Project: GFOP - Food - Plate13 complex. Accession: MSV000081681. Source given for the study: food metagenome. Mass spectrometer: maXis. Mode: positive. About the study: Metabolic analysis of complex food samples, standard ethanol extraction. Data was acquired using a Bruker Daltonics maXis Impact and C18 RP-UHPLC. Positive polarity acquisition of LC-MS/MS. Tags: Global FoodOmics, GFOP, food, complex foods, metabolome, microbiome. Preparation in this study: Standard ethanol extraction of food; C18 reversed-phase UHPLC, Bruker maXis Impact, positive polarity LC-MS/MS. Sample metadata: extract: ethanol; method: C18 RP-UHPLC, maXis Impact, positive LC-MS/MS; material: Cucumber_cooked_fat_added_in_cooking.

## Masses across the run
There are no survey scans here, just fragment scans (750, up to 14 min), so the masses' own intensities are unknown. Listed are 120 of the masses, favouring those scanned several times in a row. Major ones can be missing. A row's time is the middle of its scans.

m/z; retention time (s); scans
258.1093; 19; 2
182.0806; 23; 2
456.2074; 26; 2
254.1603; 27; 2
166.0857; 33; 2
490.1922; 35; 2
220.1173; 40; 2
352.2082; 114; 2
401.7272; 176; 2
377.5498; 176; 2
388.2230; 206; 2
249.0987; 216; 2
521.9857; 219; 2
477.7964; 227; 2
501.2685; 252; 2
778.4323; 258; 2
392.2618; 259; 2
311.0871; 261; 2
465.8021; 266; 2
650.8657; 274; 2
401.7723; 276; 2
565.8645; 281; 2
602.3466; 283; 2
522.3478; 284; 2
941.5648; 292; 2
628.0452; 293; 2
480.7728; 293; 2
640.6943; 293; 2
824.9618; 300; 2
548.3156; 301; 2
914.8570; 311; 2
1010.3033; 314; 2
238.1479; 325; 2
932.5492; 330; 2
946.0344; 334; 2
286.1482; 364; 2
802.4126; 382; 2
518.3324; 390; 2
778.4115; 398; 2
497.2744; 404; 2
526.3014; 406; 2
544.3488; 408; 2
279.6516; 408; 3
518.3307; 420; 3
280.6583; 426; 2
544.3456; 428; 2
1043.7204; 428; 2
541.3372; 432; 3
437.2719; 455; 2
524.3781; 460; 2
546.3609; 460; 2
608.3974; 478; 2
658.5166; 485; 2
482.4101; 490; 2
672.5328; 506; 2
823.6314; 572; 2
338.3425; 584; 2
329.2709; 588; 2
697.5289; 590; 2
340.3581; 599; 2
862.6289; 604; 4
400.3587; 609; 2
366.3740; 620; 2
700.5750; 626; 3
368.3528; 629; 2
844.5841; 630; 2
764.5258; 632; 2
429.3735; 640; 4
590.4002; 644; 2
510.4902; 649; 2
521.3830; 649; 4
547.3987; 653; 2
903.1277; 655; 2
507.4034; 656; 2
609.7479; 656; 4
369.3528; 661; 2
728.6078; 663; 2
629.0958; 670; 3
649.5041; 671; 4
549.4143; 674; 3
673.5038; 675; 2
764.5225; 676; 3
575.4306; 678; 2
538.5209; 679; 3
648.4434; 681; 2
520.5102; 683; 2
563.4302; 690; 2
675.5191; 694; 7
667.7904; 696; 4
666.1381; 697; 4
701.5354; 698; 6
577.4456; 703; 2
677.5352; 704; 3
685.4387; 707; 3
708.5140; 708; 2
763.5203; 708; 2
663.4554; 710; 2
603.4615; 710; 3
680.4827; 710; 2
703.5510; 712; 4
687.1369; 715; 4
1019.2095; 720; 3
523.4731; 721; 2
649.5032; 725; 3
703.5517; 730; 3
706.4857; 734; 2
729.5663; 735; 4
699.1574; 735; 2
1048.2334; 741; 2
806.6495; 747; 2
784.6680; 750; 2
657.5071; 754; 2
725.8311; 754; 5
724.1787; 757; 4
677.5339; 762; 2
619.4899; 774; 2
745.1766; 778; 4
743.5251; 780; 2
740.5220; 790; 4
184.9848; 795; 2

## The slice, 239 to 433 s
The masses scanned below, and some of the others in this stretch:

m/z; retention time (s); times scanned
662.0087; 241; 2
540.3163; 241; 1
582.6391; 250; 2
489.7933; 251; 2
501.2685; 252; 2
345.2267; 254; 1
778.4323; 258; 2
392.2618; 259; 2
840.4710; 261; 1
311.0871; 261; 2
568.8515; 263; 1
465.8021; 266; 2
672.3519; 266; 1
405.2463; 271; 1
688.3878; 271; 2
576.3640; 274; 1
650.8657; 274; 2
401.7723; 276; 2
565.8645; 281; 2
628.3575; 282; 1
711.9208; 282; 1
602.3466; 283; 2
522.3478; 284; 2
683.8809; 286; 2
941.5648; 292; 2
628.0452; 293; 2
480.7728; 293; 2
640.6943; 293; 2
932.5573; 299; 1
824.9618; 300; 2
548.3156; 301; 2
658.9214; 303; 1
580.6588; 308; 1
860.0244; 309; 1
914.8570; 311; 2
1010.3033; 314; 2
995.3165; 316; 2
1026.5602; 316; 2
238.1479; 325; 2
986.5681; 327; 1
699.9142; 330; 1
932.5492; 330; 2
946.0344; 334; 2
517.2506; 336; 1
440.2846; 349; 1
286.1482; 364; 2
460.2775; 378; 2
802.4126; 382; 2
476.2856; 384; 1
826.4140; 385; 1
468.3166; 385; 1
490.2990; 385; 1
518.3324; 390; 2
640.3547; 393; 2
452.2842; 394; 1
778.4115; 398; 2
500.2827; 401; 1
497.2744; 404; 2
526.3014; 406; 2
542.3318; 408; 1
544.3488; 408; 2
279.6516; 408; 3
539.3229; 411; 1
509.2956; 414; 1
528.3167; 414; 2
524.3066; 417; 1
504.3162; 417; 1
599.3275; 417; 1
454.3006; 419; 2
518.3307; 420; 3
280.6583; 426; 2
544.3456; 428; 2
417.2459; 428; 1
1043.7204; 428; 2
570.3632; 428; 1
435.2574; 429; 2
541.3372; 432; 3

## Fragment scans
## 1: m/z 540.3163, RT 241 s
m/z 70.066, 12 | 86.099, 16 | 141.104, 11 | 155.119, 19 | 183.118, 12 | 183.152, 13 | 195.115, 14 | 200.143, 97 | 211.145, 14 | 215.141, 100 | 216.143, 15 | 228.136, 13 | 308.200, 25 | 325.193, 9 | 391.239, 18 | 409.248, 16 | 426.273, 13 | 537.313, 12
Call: Fragments with one fitting formula: 141.104 C7H13N2O+, 70.066 C4H8N+.

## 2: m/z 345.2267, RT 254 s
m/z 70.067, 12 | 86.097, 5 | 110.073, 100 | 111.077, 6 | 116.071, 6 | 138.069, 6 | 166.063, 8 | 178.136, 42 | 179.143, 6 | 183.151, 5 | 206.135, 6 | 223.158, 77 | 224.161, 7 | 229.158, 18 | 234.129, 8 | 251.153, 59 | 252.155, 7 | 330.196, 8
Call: Fragments with one fitting formula: 116.071 C5H10NO2+, 70.067 C4H8N+.

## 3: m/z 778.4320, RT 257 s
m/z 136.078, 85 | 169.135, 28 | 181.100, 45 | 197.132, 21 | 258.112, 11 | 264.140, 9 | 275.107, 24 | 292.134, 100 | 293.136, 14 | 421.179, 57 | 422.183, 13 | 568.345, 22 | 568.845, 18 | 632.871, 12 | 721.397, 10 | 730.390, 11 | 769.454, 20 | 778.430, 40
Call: Fragments with one fitting formula: 169.135 C9H17N2O+.

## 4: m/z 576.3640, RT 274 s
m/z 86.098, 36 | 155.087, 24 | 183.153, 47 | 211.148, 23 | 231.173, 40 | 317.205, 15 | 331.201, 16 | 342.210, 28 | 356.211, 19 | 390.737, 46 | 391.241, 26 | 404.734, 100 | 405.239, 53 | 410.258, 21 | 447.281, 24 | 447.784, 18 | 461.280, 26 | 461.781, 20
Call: Fragments with one fitting formula: 86.098 C5H12N+.

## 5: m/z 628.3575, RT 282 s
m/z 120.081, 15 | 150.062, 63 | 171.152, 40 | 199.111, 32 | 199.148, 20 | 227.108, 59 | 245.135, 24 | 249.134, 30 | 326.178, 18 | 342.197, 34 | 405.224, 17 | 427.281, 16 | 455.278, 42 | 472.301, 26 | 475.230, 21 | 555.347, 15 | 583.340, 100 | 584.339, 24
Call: Precursor loses CH3NO to 583.340.

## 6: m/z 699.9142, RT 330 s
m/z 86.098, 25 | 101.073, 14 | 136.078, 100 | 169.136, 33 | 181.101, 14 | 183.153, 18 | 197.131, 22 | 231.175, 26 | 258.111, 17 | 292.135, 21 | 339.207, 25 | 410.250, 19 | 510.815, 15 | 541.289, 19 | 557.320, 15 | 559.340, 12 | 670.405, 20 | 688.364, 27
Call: Fragments with one fitting formula: 169.136 C9H17N2O+, 86.098 C5H12N+.

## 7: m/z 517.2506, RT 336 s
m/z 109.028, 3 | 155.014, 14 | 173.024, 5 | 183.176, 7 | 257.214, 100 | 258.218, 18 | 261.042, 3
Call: Ranked ion formulas (unconfirmed): C21H41O14+, score 0.17.

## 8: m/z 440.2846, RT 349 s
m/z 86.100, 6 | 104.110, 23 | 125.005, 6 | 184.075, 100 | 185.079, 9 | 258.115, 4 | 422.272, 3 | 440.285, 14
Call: Ranked ion formulas (unconfirmed): C24H42NO4S+, score 0.46.

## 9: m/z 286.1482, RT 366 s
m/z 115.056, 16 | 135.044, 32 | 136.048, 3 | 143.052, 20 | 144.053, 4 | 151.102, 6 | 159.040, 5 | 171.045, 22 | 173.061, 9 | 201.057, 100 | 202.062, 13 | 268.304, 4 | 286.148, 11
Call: The ion is C17H20NO3+.

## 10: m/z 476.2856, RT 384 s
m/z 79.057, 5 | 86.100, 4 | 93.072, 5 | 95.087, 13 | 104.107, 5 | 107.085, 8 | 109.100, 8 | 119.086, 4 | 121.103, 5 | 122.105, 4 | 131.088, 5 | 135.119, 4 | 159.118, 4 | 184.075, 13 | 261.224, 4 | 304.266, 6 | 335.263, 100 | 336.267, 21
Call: Precursor loses C2H8NO4P to 335.263. Fragments with one fitting formula: 104.107 C5H14NO+, 95.087 C7H11+.

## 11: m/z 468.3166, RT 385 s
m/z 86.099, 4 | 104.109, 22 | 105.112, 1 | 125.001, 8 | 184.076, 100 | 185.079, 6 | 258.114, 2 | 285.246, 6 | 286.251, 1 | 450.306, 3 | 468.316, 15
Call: Ranked ion formulas (unconfirmed): C29H42NO4+, score 0.35. Fragments with one fitting formula: 104.109 C5H14NO+.

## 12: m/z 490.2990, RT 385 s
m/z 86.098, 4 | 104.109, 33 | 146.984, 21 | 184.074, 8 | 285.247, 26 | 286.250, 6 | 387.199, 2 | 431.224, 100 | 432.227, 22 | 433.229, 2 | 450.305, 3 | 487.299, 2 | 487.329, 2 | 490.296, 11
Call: Precursor loses C3H9N to 431.224. Fragments with one fitting formula: 104.109 C5H14NO+.

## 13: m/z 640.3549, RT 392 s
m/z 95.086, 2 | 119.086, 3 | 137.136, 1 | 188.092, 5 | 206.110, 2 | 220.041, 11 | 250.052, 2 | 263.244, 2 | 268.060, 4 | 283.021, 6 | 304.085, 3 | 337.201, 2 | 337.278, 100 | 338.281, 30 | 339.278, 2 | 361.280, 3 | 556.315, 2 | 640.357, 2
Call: The ion is C29H55NO12P+. Class: Glycerophospholipids.
Annotated peaks: m/z 188.092 C8H14NO4+

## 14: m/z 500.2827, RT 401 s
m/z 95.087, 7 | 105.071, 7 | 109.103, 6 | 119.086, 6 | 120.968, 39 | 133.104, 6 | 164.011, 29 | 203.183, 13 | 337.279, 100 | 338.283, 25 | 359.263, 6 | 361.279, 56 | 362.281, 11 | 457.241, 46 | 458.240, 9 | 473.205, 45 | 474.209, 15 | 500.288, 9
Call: Best ion formula, uncertain: C23H44NNaO7P+.

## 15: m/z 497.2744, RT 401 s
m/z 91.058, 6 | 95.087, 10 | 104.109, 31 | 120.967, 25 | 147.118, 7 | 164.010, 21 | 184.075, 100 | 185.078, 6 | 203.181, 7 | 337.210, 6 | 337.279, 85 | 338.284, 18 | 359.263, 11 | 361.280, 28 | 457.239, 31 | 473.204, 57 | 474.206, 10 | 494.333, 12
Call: Fragments with one fitting formula: 104.109 C5H14NO+, 95.087 C7H11+.

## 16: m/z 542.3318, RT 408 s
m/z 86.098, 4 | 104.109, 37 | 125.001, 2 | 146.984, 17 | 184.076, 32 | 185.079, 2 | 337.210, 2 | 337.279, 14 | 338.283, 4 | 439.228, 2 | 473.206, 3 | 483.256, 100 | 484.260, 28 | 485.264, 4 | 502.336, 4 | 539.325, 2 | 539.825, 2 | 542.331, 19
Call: A weak lead: LPC 20:5, C28H48NO7P, [M+H]+. This scan alone may not settle the call.
Annotated peaks: m/z 104.109 C5H14NO+ | m/z 146.984 C4H4O4P+ | m/z 184.076 C12H10NO+ | m/z 483.256 C25H40O7P+ (C3H9N lost)

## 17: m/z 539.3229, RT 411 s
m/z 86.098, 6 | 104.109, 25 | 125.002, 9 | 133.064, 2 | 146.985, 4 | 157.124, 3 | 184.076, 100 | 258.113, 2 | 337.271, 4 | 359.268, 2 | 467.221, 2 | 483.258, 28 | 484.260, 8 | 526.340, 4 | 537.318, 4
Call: Precursor loses C4H8 to 483.258. Fragments with one fitting formula: 104.109 C5H14NO+, 86.098 C5H12N+.

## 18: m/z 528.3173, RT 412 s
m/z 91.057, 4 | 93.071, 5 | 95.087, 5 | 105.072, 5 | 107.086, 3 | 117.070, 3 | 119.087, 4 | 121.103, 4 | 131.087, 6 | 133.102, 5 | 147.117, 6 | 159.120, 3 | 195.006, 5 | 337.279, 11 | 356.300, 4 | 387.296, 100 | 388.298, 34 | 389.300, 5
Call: Ranked ion formulas (unconfirmed): C31H46NO4S+, score 0.11. Precursor loses C2H8NO4P to 387.296. Fragments with one fitting formula: 95.087 C7H11+.

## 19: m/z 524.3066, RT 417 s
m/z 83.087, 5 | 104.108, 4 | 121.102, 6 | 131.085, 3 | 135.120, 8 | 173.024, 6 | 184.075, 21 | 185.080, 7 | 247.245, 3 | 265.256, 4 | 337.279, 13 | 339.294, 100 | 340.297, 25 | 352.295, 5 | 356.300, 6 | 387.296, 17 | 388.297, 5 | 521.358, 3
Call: The ion is C24H47NO9P+.

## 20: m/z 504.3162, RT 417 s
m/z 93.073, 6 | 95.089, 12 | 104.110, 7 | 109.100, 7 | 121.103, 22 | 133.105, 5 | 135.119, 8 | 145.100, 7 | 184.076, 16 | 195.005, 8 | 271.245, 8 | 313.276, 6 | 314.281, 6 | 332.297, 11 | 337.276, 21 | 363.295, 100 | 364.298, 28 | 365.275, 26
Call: The ion is C25H47NO7P+.

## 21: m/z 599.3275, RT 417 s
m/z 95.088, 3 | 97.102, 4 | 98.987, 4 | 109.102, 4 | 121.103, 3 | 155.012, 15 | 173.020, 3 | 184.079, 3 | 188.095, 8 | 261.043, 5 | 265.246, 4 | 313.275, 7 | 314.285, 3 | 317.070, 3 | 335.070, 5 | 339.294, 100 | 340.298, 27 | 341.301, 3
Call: The ion is C27H52O12P+.

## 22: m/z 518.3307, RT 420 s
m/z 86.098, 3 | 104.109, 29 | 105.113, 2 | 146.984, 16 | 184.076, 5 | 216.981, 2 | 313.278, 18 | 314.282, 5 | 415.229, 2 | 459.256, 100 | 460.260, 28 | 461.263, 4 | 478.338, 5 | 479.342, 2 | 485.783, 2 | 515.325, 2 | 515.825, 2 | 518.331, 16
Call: Precursor loses C3H9N to 459.256. Fragments with one fitting formula: 104.109 C5H14NO+.

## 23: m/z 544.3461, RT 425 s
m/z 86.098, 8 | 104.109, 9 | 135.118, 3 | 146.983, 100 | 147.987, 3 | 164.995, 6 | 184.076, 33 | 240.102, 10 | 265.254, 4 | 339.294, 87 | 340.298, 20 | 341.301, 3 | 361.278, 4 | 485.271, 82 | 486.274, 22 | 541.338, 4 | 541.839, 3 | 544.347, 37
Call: Probably LPC 20:4, C28H50NO7P, as [M+H]+.
Annotated peaks: m/z 104.109 C5H14NO+ | m/z 146.983 C4H4O4P+ | m/z 164.995 C4H6O5P+ | m/z 184.076 C12H10NO+ | m/z 485.271 C25H42O7P+ (C3H9N lost)

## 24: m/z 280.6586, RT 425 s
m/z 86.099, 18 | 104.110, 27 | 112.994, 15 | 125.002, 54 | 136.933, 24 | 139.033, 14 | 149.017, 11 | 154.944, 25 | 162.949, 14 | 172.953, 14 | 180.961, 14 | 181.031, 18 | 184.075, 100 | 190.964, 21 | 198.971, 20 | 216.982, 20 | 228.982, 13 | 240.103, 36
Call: Reads as inorganic or metal-containing ion. This scan alone may not settle the call.

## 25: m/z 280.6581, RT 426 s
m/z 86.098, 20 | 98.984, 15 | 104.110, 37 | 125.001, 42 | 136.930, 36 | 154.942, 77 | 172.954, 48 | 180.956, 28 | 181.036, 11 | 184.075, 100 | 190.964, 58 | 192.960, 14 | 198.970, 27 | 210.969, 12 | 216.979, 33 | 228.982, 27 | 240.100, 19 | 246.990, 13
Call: Reads as inorganic or metal-containing ion. This scan alone may not settle the call.

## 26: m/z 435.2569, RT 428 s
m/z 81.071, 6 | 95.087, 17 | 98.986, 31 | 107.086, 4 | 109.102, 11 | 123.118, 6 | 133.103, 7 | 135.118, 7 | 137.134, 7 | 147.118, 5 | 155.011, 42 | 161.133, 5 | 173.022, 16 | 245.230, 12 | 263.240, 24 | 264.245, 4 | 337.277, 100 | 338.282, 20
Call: A weak lead: LPA 18:2, C21H39O7P, [M+H]+. This scan alone may not settle the call.
Annotated peaks: m/z 81.071 C6H9+ | m/z 95.087 C7H11+ | m/z 98.986 H4O4P+ | m/z 107.086 C8H11+ | m/z 109.102 C8H13+ | m/z 123.118 C9H15+ | m/z 133.103 C10H13+ | m/z 135.118 C10H15+ | m/z 137.134 C10H17+ | m/z 147.118 C11H15+ | m/z 161.133 C12H17+ | m/z 263.240 C18H31O+ | m/z 337.277 C21H37O3+ (H3PO4 lost)

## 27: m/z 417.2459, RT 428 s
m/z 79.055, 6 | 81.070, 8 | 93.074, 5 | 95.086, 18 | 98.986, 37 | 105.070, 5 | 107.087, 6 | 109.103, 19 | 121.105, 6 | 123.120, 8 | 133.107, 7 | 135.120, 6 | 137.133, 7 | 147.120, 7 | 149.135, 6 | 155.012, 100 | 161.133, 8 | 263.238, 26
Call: Appears at about the same time as scan 26, and the two masses fit one molecule, C21H39O7P, as [M+H]+ there and [M+H-H2O]+ here. From this scan alone: Fragments with one fitting formula: 109.103 C8H13+, 107.087 C8H11+, 95.086 C7H11+, 79.055 C6H7+.

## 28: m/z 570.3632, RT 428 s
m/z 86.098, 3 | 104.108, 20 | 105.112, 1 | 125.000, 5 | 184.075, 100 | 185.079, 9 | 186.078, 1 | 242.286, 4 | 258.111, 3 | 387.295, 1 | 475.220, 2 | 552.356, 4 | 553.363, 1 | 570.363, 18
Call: C30H53NO7P+; most likely C30H52NO7P as [M+H]+. No structure assigned. Class: Glycerophospholipids.
Annotated peaks: m/z 104.108 C5H14NO+ | m/z 125.000 C2H6O4P+

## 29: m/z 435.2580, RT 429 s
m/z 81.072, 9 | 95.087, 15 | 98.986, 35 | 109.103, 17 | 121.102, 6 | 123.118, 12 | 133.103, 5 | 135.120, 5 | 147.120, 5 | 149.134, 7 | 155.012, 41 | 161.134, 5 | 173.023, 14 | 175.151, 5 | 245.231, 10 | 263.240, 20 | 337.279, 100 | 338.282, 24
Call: Precursor loses H3PO4 to 337.279. Fragments with one fitting formula: 149.134 C11H17+, 123.118 C9H15+, 121.102 C9H13+, 109.103 C8H13+, 95.087 C7H11+, 81.072 C6H9+.

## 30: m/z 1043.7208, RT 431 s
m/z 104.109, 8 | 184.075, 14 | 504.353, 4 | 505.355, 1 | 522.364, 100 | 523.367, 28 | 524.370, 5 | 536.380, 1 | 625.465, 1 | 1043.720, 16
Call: The ion is C52H105N2O14P2+. Much of the strong signal is not assigned to this ion.

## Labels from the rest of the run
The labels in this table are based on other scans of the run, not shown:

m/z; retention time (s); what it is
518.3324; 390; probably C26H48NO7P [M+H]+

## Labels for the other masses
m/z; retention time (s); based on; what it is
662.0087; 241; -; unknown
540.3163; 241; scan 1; unknown
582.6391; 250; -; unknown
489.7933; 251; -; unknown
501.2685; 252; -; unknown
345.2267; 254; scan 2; unknown
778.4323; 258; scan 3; unknown
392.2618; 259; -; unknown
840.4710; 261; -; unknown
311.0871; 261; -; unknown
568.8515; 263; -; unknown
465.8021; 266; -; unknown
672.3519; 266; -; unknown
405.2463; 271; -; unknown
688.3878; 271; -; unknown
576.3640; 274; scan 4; unknown
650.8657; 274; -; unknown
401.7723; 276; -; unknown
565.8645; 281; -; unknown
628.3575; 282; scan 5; unknown
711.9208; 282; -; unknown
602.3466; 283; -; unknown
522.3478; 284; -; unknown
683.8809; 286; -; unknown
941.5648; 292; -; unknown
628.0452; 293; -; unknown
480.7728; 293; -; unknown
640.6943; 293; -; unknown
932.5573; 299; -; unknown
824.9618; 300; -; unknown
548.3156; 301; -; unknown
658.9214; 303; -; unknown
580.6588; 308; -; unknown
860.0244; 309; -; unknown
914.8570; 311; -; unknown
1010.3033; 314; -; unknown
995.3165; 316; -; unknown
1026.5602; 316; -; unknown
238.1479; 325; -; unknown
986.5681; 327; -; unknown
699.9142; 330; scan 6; unknown
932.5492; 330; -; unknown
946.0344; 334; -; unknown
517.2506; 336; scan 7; unknown
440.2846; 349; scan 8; unknown
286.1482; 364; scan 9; probably C17H20NO3+
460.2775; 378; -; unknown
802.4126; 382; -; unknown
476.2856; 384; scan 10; unknown
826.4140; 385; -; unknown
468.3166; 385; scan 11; unknown
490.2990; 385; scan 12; unknown
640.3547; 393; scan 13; C29H55NO12P+
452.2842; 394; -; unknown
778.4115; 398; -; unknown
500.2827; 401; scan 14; tentatively C23H44NNaO7P+
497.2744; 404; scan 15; unknown
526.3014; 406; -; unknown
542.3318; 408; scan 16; tentatively LPC 20:5, C28H48NO7P [M+H]+
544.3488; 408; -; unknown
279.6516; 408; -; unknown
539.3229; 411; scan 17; unknown
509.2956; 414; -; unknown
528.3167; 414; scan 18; unknown
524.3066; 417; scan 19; probably C24H47NO9P+
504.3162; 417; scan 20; probably C25H47NO7P+
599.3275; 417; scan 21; probably C27H52O12P+
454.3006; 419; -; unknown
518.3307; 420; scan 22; unknown
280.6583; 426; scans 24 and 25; probably an inorganic or metal-containing ion
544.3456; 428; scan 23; likely LPC 20:4, C28H50NO7P [M+H]+
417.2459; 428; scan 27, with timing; probably [M+H-H2O]+ of the molecule that gives 435.2574 (tentatively LPA 18:2)
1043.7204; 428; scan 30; probably C52H105N2O14P2+ (the spectrum may be mixed)
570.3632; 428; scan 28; probably C30H52NO7P [M+H]+
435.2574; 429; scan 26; tentatively LPA 18:2, C21H39O7P [M+H]+
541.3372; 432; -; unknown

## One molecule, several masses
- At 429 s, 2 masses probably come from one molecule, tentatively LPA 18:2 (C21H39O7P): 435.2574 [M+H]+ and 417.2459 [M+H-H2O]+.